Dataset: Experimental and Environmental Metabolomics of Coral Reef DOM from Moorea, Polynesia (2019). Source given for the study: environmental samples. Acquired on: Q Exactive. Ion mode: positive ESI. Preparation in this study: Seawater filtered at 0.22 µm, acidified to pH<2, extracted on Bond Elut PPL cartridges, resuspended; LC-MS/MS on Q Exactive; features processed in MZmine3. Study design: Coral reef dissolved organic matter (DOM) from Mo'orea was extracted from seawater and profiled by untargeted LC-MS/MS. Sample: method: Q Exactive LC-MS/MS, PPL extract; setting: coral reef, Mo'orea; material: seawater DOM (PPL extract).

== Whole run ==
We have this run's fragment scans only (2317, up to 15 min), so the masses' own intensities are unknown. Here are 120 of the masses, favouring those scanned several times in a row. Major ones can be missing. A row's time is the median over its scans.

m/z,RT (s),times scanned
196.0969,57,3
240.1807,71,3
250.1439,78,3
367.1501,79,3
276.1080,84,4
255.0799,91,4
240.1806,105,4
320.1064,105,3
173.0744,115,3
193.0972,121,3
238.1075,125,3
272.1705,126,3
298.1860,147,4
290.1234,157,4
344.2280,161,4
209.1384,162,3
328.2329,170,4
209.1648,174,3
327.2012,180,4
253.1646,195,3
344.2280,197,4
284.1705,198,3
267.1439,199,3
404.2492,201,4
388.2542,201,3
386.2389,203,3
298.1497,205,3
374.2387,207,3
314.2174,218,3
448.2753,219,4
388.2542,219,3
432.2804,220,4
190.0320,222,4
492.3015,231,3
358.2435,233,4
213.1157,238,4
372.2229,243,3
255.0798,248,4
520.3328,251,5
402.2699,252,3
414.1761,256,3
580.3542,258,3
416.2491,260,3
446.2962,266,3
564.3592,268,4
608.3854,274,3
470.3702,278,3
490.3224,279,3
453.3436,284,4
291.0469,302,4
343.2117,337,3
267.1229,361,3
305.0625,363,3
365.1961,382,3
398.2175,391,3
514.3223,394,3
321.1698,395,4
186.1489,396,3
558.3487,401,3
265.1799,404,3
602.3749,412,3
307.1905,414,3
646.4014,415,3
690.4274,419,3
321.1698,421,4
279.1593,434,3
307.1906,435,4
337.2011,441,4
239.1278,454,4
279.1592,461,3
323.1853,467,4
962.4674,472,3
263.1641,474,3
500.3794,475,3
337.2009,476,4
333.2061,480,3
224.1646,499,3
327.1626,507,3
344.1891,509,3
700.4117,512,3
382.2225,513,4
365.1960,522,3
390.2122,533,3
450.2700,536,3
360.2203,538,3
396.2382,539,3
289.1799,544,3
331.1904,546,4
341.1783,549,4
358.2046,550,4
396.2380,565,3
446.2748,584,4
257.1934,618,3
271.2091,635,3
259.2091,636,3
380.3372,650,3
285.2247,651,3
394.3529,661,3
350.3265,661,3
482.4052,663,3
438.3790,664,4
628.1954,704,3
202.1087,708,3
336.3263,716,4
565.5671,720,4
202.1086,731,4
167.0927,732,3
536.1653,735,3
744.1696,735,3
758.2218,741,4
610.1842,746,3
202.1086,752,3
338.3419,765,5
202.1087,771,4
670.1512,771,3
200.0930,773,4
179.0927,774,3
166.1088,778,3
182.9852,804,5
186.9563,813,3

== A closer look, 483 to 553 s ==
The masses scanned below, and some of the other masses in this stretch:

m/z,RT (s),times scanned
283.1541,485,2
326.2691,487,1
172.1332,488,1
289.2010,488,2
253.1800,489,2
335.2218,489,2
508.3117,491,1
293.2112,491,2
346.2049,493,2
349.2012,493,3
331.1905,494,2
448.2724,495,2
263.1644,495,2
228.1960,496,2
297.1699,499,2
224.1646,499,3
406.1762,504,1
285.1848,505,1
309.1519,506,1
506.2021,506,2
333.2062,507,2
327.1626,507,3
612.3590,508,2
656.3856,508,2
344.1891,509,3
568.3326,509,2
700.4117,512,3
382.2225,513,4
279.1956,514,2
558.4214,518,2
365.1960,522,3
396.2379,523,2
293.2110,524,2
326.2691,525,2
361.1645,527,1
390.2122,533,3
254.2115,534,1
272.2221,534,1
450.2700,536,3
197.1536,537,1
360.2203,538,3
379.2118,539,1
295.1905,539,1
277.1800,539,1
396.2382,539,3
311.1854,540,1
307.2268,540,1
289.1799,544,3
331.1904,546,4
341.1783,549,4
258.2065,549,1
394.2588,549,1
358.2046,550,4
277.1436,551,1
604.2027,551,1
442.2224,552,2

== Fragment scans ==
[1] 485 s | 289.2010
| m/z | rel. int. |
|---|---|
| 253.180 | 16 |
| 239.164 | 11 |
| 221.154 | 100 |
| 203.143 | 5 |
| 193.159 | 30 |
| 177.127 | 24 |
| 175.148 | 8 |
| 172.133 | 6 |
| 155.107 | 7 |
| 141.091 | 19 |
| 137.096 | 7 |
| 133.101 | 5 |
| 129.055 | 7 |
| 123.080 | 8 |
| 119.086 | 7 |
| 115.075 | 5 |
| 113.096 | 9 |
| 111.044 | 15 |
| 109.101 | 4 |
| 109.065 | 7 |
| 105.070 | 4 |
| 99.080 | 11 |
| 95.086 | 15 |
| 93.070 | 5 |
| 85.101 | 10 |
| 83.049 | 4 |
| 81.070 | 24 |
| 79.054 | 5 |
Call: Likely formula C15H28O5 ([M+H]+, ion C15H29O5+). Estimated probability 0.99.
Assigned peaks:
  253.180 = C15H25O3+
  239.164 = C14H23O3+
  221.154 = C14H21O2+
  203.143 = C14H19O+
  193.159 = C13H21O+
  177.127 = C12H17O+
  175.148 = C13H19+
  155.107 = C9H15O2+
  141.091 = C8H13O2+
  137.096 = C9H13O+
  133.101 = C10H13+
  129.055 = C6H9O3+
  123.080 = C8H11O+
  119.086 = C9H11+
  115.075 = C6H11O2+
  113.096 = C7H13O+
  111.044 = C6H7O2+
  109.101 = C8H13+
  109.065 = C7H9O+
  105.070 = C8H9+
  99.080 = C6H11O+
  95.086 = C7H11+
  93.070 = C7H9+
  85.101 = C6H13+
  83.049 = C5H7O+
  81.070 = C6H9+
  79.054 = C6H7+

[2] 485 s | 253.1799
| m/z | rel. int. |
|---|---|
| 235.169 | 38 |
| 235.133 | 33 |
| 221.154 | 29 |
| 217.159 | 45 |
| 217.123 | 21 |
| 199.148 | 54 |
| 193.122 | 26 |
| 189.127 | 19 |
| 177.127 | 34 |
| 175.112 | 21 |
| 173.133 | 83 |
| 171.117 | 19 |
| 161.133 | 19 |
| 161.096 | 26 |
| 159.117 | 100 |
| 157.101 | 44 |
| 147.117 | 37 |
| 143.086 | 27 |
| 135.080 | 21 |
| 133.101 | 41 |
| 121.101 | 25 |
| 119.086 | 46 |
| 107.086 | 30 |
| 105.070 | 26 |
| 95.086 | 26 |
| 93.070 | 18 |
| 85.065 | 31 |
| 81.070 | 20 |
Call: Elutes with scan 1, and the two masses fit one molecule, C15H28O5, as [M+H]+ there and [M+H-2H2O]+ here. So this ion is probably C15H25O3+.
Assigned peaks:
  235.169 = C15H23O2+
  221.154 = C14H21O2+
  217.159 = C15H21O+
  199.148 = C15H19+
  193.122 = C12H17O2+
  189.127 = C13H17O+
  177.127 = C12H17O+
  175.112 = C12H15O+
  173.133 = C13H17+
  171.117 = C13H15+
  161.133 = C12H17+
  159.117 = C12H15+
  157.101 = C12H13+
  147.117 = C11H15+
  135.080 = C9H11O+
  133.101 = C10H13+
  121.101 = C9H13+
  119.086 = C9H11+
  107.086 = C8H11+
  105.070 = C8H9+
  95.086 = C7H11+
  93.070 = C7H9+
  85.065 = C5H9O+
  81.070 = C6H9+

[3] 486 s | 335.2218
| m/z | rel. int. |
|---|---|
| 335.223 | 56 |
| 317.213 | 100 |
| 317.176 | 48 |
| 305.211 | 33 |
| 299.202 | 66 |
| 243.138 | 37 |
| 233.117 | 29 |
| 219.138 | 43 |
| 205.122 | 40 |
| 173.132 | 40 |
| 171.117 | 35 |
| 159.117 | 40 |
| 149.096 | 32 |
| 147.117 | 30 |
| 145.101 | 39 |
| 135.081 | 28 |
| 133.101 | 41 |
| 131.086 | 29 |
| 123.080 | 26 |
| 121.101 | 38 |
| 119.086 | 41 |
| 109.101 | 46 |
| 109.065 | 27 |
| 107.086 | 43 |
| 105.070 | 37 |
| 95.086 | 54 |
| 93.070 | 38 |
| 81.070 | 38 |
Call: Composition C20H31O4+; not identified further. Estimated probability 1.00.
Assigned peaks:
  335.223 = C20H31O4+ (precursor)
  305.211 = C19H29O3+
  299.202 = C20H27O2+
  233.117 = C14H17O3+
  219.138 = C14H19O2+
  205.122 = C13H17O2+
  173.132 = C13H17+
  171.117 = C13H15+
  159.117 = C12H15+
  149.096 = C10H13O+
  147.117 = C11H15+
  145.101 = C11H13+
  135.081 = C9H11O+
  133.101 = C10H13+
  131.086 = C10H11+
  123.080 = C8H11O+
  121.101 = C9H13+
  119.086 = C9H11+
  109.101 = C8H13+
  109.065 = C7H9O+
  107.086 = C8H11+
  105.070 = C8H9+
  95.086 = C7H11+
  93.070 = C7H9+
  81.070 = C6H9+

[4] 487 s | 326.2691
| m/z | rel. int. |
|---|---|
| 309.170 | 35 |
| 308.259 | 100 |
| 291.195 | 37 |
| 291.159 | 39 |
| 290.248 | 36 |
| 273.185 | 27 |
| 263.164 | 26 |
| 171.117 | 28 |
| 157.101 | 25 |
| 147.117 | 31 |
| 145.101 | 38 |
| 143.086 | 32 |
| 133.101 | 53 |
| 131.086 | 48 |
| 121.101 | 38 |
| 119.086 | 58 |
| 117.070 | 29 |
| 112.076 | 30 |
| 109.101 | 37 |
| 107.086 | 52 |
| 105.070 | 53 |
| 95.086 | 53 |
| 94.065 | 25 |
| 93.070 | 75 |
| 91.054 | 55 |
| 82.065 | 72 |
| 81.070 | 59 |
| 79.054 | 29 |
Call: Composition C19H36NO3+; not identified further. Estimated probability 0.97.
Assigned peaks:
  308.259 = C19H34NO2+
  290.248 = C19H32NO+
  171.117 = C13H15+
  157.101 = C12H13+
  147.117 = C11H15+
  145.101 = C11H13+
  143.086 = C11H11+
  133.101 = C10H13+
  131.086 = C10H11+
  121.101 = C9H13+
  119.086 = C9H11+
  117.070 = C9H9+
  112.076 = C6H10NO+
  109.101 = C8H13+
  107.086 = C8H11+
  105.070 = C8H9+
  95.086 = C7H11+
  94.065 = C6H8N+
  93.070 = C7H9+
  91.054 = C7H7+
  82.065 = C5H8N+
  81.070 = C6H9+
  79.054 = C6H7+

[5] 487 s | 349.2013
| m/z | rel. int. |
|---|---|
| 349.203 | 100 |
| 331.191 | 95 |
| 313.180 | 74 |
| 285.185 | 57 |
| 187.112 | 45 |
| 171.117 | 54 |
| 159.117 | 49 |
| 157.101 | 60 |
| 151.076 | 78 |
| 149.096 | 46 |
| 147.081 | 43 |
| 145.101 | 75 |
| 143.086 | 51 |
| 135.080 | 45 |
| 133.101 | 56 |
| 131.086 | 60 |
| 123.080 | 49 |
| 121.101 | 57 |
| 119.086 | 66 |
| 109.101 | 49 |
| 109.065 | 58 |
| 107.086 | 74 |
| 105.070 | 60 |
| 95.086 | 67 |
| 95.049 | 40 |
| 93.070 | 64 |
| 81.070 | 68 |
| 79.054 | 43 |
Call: Likely formula C20H28O5 ([M+H]+, ion C20H29O5+). Estimated probability 0.88.
Assigned peaks:
  349.203 = C20H29O5+ (precursor)
  331.191 = C20H27O4+
  313.180 = C20H25O3+
  285.185 = C19H25O2+
  187.112 = C13H15O+
  171.117 = C13H15+
  159.117 = C12H15+
  157.101 = C12H13+
  151.076 = C9H11O2+
  149.096 = C10H13O+
  147.081 = C10H11O+
  145.101 = C11H13+
  143.086 = C11H11+
  135.080 = C9H11O+
  133.101 = C10H13+
  131.086 = C10H11+
  123.080 = C8H11O+
  121.101 = C9H13+
  119.086 = C9H11+
  109.101 = C8H13+
  109.065 = C7H9O+
  107.086 = C8H11+
  105.070 = C8H9+
  95.086 = C7H11+
  95.049 = C6H7O+
  93.070 = C7H9+
  81.070 = C6H9+
  79.054 = C6H7+

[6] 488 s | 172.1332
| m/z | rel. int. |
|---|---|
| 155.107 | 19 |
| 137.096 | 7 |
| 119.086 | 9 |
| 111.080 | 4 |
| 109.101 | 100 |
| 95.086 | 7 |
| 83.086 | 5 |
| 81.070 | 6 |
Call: Likely formula C9H14O2 ([M+NH4]+, ion C9H18NO2+). Estimated probability 0.83.
Assigned peaks:
  155.107 = C9H15O2+
  137.096 = C9H13O+
  119.086 = C9H11+
  111.080 = C7H11O+
  109.101 = C8H13+
  95.086 = C7H11+
  83.086 = C6H11+
  81.070 = C6H9+

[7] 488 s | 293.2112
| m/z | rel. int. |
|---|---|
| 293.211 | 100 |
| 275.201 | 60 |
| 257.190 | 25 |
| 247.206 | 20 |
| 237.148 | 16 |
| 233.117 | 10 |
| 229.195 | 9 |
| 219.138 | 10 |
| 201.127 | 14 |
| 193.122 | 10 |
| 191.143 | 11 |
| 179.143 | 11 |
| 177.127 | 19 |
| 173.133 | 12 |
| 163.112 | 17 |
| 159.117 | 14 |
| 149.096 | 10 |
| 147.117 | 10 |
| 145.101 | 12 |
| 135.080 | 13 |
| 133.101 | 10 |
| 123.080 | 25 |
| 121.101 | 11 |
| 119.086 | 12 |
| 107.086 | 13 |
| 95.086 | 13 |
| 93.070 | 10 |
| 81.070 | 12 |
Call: Composition C18H29O3+; not identified further. Estimated probability 1.00.
Assigned peaks:
  293.211 = C18H29O3+ (precursor)
  275.201 = C18H27O2+
  257.190 = C18H25O+
  247.206 = C17H27O+
  237.148 = C14H21O3+
  229.195 = C17H25+
  219.138 = C14H19O2+
  193.122 = C12H17O2+
  191.143 = C13H19O+
  179.143 = C12H19O+
  177.127 = C12H17O+
  173.133 = C13H17+
  163.112 = C11H15O+
  159.117 = C12H15+
  149.096 = C10H13O+
  147.117 = C11H15+
  145.101 = C11H13+
  135.080 = C9H11O+
  133.101 = C10H13+
  123.080 = C8H11O+
  121.101 = C9H13+
  119.086 = C9H11+
  107.086 = C8H11+
  95.086 = C7H11+
  93.070 = C7H9+
  81.070 = C6H9+

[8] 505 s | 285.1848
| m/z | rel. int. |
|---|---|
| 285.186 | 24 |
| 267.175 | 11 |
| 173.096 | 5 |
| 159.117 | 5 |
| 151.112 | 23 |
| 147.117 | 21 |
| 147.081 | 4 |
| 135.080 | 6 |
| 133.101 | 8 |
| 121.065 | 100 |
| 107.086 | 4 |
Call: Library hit: Androsta-1,4-Dien-3,17-Dione; C19H24O2; [M+H]+; CC12C=CC(=O)C=C1CCC1C2CCC2(C)C(=O)CCC12. Compound class: Lipids and lipid-like molecules > Steroids and steroid derivatives.
Assigned peaks:
  285.186 = C19H25O2+ (precursor)
  267.175 = C19H23O+
  173.096 = C12H13O+
  159.117 = C12H15+
  151.112 = C10H15O+
  147.117 = C11H15+
  147.081 = C10H11O+
  135.080 = C9H11O+
  133.101 = C10H13+
  121.065 = C8H9O+
  107.086 = C8H11+

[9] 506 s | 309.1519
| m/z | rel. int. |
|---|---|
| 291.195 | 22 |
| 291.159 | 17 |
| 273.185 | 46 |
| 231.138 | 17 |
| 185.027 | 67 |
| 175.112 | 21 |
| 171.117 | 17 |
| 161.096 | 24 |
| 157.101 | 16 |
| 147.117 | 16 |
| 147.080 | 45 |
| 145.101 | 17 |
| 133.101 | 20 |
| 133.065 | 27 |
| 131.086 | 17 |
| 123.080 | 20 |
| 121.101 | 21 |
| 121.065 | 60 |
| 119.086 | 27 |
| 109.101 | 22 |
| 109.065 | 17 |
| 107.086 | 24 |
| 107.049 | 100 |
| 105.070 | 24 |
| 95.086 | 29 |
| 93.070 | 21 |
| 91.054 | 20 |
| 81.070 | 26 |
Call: Composition C17H25O3S+; not identified further. May be an in-source fragment. Estimated probability 0.95.
Assigned peaks:
  231.138 = C15H19O2+
  185.027 = C8H9O3S+
  175.112 = C12H15O+
  171.117 = C13H15+
  161.096 = C11H13O+
  157.101 = C12H13+
  147.117 = C11H15+
  147.080 = C10H11O+
  145.101 = C11H13+
  133.101 = C10H13+
  133.065 = C9H9O+
  131.086 = C10H11+
  123.080 = C8H11O+
  121.101 = C9H13+
  121.065 = C8H9O+
  119.086 = C9H11+
  109.101 = C8H13+
  109.065 = C7H9O+
  107.086 = C8H11+
  107.049 = C7H7O+
  105.070 = C8H9+
  95.086 = C7H11+
  93.070 = C7H9+
  91.054 = C7H7+
  81.070 = C6H9+

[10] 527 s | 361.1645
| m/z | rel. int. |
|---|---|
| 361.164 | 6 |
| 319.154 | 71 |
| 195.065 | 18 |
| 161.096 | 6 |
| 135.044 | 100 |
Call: Composition C20H25O6+; not identified further. Estimated probability 1.00.
Assigned peaks:
  361.164 = C20H25O6+ (precursor)
  319.154 = C18H23O5+
  195.065 = C10H11O4+
  161.096 = C11H13O+
  135.044 = C8H7O2+

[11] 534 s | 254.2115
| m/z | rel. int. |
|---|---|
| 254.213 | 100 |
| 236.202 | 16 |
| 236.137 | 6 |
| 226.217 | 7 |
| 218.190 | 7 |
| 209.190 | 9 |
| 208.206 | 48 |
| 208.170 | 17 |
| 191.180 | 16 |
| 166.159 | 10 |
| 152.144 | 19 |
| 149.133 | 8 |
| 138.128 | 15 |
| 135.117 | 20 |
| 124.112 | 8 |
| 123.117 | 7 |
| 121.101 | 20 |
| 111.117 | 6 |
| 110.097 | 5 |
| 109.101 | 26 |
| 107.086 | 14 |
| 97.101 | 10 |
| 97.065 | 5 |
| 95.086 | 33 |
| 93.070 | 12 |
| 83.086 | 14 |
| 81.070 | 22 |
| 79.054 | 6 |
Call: Composition C15H28NO2+; not identified further. Estimated probability 0.99.
Assigned peaks:
  254.213 = C15H28NO2+ (precursor)
  236.202 = C15H26NO+
  226.217 = C14H28NO+
  218.190 = C15H24N+
  209.190 = C14H25O+
  208.206 = C14H26N+
  208.170 = C13H22NO+
  191.180 = C14H23+
  166.159 = C11H20N+
  152.144 = C10H18N+
  149.133 = C11H17+
  138.128 = C9H16N+
  135.117 = C10H15+
  124.112 = C8H14N+
  123.117 = C9H15+
  121.101 = C9H13+
  111.117 = C8H15+
  110.097 = C7H12N+
  109.101 = C8H13+
  107.086 = C8H11+
  97.101 = C7H13+
  97.065 = C6H9O+
  95.086 = C7H11+
  93.070 = C7H9+
  83.086 = C6H11+
  81.070 = C6H9+
  79.054 = C6H7+

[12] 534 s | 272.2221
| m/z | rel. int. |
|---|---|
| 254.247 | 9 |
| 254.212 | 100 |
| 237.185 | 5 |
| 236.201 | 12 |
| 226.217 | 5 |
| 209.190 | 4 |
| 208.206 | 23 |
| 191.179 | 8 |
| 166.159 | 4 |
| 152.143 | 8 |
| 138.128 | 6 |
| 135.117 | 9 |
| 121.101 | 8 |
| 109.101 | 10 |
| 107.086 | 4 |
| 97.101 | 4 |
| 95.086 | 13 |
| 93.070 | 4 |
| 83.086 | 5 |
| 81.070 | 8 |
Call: Likely formula C15H29NO3 ([M+H]+, ion C15H30NO3+). Estimated probability 0.98.
Assigned peaks:
  254.212 = C15H28NO2+
  237.185 = C15H25O2+
  236.201 = C15H26NO+
  226.217 = C14H28NO+
  209.190 = C14H25O+
  208.206 = C14H26N+
  191.179 = C14H23+
  166.159 = C11H20N+
  152.143 = C10H18N+
  138.128 = C9H16N+
  135.117 = C10H15+
  121.101 = C9H13+
  109.101 = C8H13+
  107.086 = C8H11+
  97.101 = C7H13+
  95.086 = C7H11+
  93.070 = C7H9+
  83.086 = C6H11+
  81.070 = C6H9+
Candidates for C15H29NO3 [M+H]+, with the chance of each:
  15-amino-15-oxopentadecanoic acid, NC(=O)CCCCCCCCCCCCCC(=O)O (in silico), p=16%
  not listed, p=84%

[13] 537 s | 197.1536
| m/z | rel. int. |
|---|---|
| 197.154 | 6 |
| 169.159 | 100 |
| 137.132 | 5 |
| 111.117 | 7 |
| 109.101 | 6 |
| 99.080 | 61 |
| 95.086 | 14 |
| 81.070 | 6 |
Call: Composition C12H21O2+; not identified further. Estimated probability 0.99.
Assigned peaks:
  197.154 = C12H21O2+ (precursor)
  169.159 = C11H21O+
  137.132 = C10H17+
  111.117 = C8H15+
  109.101 = C8H13+
  99.080 = C6H11O+
  95.086 = C7H11+
  81.070 = C6H9+

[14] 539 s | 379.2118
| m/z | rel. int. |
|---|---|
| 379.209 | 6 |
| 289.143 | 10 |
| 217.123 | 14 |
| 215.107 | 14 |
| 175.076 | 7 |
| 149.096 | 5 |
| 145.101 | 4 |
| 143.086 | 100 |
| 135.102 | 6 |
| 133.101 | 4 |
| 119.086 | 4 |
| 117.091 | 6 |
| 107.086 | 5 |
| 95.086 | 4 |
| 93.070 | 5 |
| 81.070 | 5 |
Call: Likely formula C21H30O6 ([M+H]+, ion C21H31O6+). Estimated probability 0.84.
Assigned peaks:
  379.209 = C21H31O6+ (precursor)
  289.143 = C17H21O4+
  217.123 = C14H17O2+
  215.107 = C14H15O2+
  175.076 = C11H11O2+
  149.096 = C10H13O+
  145.101 = C11H13+
  143.086 = C11H11+
  135.102 = C6H15O3+
  133.101 = C10H13+
  119.086 = C9H11+
  117.091 = C6H13O2+
  107.086 = C8H11+
  95.086 = C7H11+
  93.070 = C7H9+
  81.070 = C6H9+

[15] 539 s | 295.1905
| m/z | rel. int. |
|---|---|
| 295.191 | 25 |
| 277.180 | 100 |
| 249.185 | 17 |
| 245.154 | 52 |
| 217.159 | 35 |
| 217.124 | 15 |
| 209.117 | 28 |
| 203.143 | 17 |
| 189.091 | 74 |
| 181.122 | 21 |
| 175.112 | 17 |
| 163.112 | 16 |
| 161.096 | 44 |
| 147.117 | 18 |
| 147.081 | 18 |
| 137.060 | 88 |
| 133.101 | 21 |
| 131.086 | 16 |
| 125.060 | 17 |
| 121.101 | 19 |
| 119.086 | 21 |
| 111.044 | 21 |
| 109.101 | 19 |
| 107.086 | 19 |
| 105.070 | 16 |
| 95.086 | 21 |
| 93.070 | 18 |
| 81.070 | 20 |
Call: Composition C17H27O4+; not identified further. Estimated probability 1.00.
Assigned peaks:
  295.191 = C17H27O4+ (precursor)
  277.180 = C17H25O3+
  249.185 = C16H25O2+
  245.154 = C16H21O2+
  217.159 = C15H21O+
  209.117 = C12H17O3+
  203.143 = C14H19O+
  181.122 = C11H17O2+
  175.112 = C12H15O+
  163.112 = C11H15O+
  161.096 = C11H13O+
  147.117 = C11H15+
  147.081 = C10H11O+
  137.060 = C8H9O2+
  133.101 = C10H13+
  131.086 = C10H11+
  125.060 = C7H9O2+
  121.101 = C9H13+
  119.086 = C9H11+
  111.044 = C6H7O2+
  109.101 = C8H13+
  107.086 = C8H11+
  105.070 = C8H9+
  95.086 = C7H11+
  93.070 = C7H9+
  81.070 = C6H9+

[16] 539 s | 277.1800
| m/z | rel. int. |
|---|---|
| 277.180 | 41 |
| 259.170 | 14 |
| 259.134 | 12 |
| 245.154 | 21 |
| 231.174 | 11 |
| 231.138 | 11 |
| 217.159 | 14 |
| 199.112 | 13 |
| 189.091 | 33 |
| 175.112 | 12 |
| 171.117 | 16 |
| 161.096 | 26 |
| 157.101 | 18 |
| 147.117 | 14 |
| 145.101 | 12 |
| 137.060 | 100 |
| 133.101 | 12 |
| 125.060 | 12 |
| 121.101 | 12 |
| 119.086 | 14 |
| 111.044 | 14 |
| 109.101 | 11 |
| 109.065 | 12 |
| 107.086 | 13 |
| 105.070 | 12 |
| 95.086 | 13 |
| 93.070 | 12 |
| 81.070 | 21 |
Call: Composition C17H25O3+; not identified further. Estimated probability 1.00.
Assigned peaks:
  277.180 = C17H25O3+ (precursor)
  259.170 = C17H23O2+
  245.154 = C16H21O2+
  231.174 = C16H23O+
  231.138 = C15H19O2+
  217.159 = C15H21O+
  199.112 = C14H15O+
  189.091 = C12H13O2+
  175.112 = C12H15O+
  171.117 = C13H15+
  161.096 = C11H13O+
  157.101 = C12H13+
  147.117 = C11H15+
  145.101 = C11H13+
  137.060 = C8H9O2+
  133.101 = C10H13+
  125.060 = C7H9O2+
  121.101 = C9H13+
  119.086 = C9H11+
  111.044 = C6H7O2+
  109.101 = C8H13+
  109.065 = C7H9O+
  107.086 = C8H11+
  105.070 = C8H9+
  95.086 = C7H11+
  93.070 = C7H9+
  81.070 = C6H9+

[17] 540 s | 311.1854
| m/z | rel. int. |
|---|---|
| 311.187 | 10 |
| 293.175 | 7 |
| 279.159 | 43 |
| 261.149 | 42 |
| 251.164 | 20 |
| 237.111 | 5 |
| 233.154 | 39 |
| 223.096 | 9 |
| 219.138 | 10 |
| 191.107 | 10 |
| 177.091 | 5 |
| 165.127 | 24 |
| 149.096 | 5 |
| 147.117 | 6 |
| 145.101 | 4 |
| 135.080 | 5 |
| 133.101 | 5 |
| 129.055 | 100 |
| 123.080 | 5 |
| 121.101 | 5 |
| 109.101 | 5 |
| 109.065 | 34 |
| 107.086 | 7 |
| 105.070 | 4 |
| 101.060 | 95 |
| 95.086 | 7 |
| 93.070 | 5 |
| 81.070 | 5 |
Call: Composition C17H27O5+; not identified further. Estimated probability 0.91.
Assigned peaks:
  311.187 = C17H27O5+ (precursor)
  293.175 = C17H25O4+
  279.159 = C16H23O4+
  261.149 = C16H21O3+
  251.164 = C15H23O3+
  233.154 = C15H21O2+
  223.096 = C12H15O4+
  219.138 = C14H19O2+
  191.107 = C12H15O2+
  177.091 = C11H13O2+
  165.127 = C11H17O+
  149.096 = C10H13O+
  147.117 = C11H15+
  145.101 = C11H13+
  135.080 = C9H11O+
  133.101 = C10H13+
  129.055 = C6H9O3+
  123.080 = C8H11O+
  121.101 = C9H13+
  109.101 = C8H13+
  109.065 = C7H9O+
  107.086 = C8H11+
  105.070 = C8H9+
  101.060 = C5H9O2+
  95.086 = C7H11+
  93.070 = C7H9+
  81.070 = C6H9+

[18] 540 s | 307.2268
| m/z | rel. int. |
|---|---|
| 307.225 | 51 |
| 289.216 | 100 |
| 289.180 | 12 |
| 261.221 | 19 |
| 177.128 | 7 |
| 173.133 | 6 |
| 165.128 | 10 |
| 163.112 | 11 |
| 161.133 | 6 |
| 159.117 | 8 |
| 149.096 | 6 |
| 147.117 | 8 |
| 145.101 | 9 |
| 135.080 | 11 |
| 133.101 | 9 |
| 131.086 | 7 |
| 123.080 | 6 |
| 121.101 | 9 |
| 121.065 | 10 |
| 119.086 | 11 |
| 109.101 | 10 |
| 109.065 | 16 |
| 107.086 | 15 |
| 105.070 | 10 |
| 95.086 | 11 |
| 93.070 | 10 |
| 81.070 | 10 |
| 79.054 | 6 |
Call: Composition C19H31O3+; not identified further. Estimated probability 1.00.
Assigned peaks:
  307.225 = C19H31O3+ (precursor)
  289.216 = C19H29O2+
  261.221 = C18H29O+
  177.128 = C12H17O+
  173.133 = C13H17+
  165.128 = C11H17O+
  163.112 = C11H15O+
  161.133 = C12H17+
  159.117 = C12H15+
  149.096 = C10H13O+
  147.117 = C11H15+
  145.101 = C11H13+
  135.080 = C9H11O+
  133.101 = C10H13+
  131.086 = C10H11+
  123.080 = C8H11O+
  121.101 = C9H13+
  121.065 = C8H9O+
  119.086 = C9H11+
  109.101 = C8H13+
  109.065 = C7H9O+
  107.086 = C8H11+
  105.070 = C8H9+
  95.086 = C7H11+
  93.070 = C7H9+
  81.070 = C6H9+
  79.054 = C6H7+

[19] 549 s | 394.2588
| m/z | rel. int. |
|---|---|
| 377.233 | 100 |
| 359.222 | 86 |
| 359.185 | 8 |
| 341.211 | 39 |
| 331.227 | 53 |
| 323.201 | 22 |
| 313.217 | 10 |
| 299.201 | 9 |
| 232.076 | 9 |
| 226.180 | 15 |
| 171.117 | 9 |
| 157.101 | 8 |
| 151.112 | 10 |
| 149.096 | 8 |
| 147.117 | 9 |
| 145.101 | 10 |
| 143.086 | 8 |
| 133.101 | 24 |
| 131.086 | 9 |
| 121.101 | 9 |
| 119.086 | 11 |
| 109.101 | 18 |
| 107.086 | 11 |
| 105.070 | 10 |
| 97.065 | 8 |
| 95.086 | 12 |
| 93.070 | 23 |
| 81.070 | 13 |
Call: Likely formula C22H32O5 ([M+NH4]+, ion C22H36NO5+). Estimated probability 0.99.
Assigned peaks:
  377.233 = C22H33O5+
  359.222 = C22H31O4+
  341.211 = C22H29O3+
  331.227 = C21H31O3+
  323.201 = C22H27O2+
  313.217 = C21H29O2+
  299.201 = C20H27O2+
  226.180 = C13H24NO2+
  171.117 = C13H15+
  157.101 = C12H13+
  151.112 = C10H15O+
  149.096 = C10H13O+
  147.117 = C11H15+
  145.101 = C11H13+
  143.086 = C11H11+
  133.101 = C10H13+
  131.086 = C10H11+
  121.101 = C9H13+
  119.086 = C9H11+
  109.101 = C8H13+
  107.086 = C8H11+
  105.070 = C8H9+
  97.065 = C6H9O+
  95.086 = C7H11+
  93.070 = C7H9+
  81.070 = C6H9+
Candidates for C22H32O5 [M+NH4]+, with the chance of each:
  CC12CCC3C(CCC4(O)C(O)C(=O)CCC34C)C1CCC21CCC(=O)O1, p=7%
  CC1CC2C(C(O)CC3(C)C2CCC3(O)C(=O)CO)C2(C)CCC(=O)C=C12, p=3%
  not listed, p=90%

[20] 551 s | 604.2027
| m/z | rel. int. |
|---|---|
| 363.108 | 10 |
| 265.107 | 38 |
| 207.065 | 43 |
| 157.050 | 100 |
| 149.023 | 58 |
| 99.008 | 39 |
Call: Likely formula C29H30O13 ([M+NH4]+, ion C29H34NO13+). Estimated probability 0.95. Class: Carboxylic acids and derivatives.
Assigned peaks:
  363.108 = C18H19O8+
  265.107 = C14H17O5+
  207.065 = C11H11O4+
  157.050 = C7H9O4+
  149.023 = C8H5O3+
  99.008 = C4H3O3+

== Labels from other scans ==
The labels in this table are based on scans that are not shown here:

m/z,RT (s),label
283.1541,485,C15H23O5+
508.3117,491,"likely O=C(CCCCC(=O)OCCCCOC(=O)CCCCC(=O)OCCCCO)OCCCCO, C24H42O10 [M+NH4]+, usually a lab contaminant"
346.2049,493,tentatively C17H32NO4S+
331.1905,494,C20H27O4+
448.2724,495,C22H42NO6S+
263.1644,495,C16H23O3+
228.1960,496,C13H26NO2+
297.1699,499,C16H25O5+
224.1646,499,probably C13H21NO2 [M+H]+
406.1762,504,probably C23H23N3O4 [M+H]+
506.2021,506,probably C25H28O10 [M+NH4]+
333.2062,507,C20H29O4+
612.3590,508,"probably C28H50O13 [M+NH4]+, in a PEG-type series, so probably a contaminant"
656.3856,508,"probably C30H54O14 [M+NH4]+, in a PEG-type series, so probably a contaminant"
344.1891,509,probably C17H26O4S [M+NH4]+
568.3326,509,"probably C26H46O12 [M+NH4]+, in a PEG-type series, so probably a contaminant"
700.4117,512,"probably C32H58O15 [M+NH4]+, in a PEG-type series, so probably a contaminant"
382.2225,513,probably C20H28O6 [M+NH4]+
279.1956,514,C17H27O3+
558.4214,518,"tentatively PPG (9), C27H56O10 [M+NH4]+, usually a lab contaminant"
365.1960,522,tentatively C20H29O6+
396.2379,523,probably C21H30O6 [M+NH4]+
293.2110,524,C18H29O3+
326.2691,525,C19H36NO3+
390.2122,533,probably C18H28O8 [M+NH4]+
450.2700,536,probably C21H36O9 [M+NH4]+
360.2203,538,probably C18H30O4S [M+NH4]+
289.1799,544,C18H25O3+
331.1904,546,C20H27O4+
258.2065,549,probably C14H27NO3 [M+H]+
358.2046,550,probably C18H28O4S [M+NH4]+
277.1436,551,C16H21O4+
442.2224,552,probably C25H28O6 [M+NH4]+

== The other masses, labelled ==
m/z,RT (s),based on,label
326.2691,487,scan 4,C19H36NO3+
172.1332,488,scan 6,probably C9H14O2 [M+NH4]+
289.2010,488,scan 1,probably C15H28O5 [M+H]+
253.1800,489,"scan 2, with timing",probably [M+H-2H2O]+ of the molecule that gives 289.2010 (C15H28O5)
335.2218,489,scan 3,C20H31O4+
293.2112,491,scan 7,C18H29O3+
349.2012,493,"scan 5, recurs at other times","probably C20H28O5 [M+H]+ (perhaps background, or a peak's tail)"
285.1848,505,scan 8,"putatively Androsta-1,4-Dien-3,17-Dione, C19H24O2 [M+H]+"
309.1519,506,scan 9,probably C17H25O3S+
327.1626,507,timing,probably [M+H]+ of the molecule that gives 344.1891 (C17H26O4S)
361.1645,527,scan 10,C20H25O6+
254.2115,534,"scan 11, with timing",probably [M+H-H2O]+ of the molecule that gives 272.2221 (C15H29NO3)
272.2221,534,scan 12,probably C15H29NO3 [M+H]+
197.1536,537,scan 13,C12H21O2+
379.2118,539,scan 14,probably C21H30O6 [M+H]+
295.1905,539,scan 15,C17H27O4+
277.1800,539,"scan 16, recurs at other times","C17H25O3+ (perhaps background, or a peak's tail)"
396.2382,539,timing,probably [M+NH4]+ of the molecule that gives 379.2118 (C21H30O6)
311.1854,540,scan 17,C17H27O5+
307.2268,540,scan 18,C19H31O3+
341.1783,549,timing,probably [M+H]+ of the molecule that gives 358.2046 (C18H28O4S)
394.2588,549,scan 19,probably C22H32O5 [M+NH4]+
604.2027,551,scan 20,probably C29H30O13 [M+NH4]+

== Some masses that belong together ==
- At 488 s, 2 masses probably come from one molecule, C15H28O5: 289.2010 [M+H]+ and 253.1800 [M+H-2H2O]+.
- At 509 s, 2 masses probably come from one molecule, C17H26O4S: 344.1891 [M+NH4]+ and 327.1626 [M+H]+.
- At 534 s, 2 masses probably come from one molecule, C15H29NO3: 272.2221 [M+H]+ and 254.2115 [M+H-H2O]+.
- At 539 s, 2 masses probably come from one molecule, C21H30O6: 379.2118 [M+H]+ and 396.2382 [M+NH4]+.
- At 550 s, 2 masses probably come from one molecule, C18H28O4S: 358.2046 [M+NH4]+ and 341.1783 [M+H]+.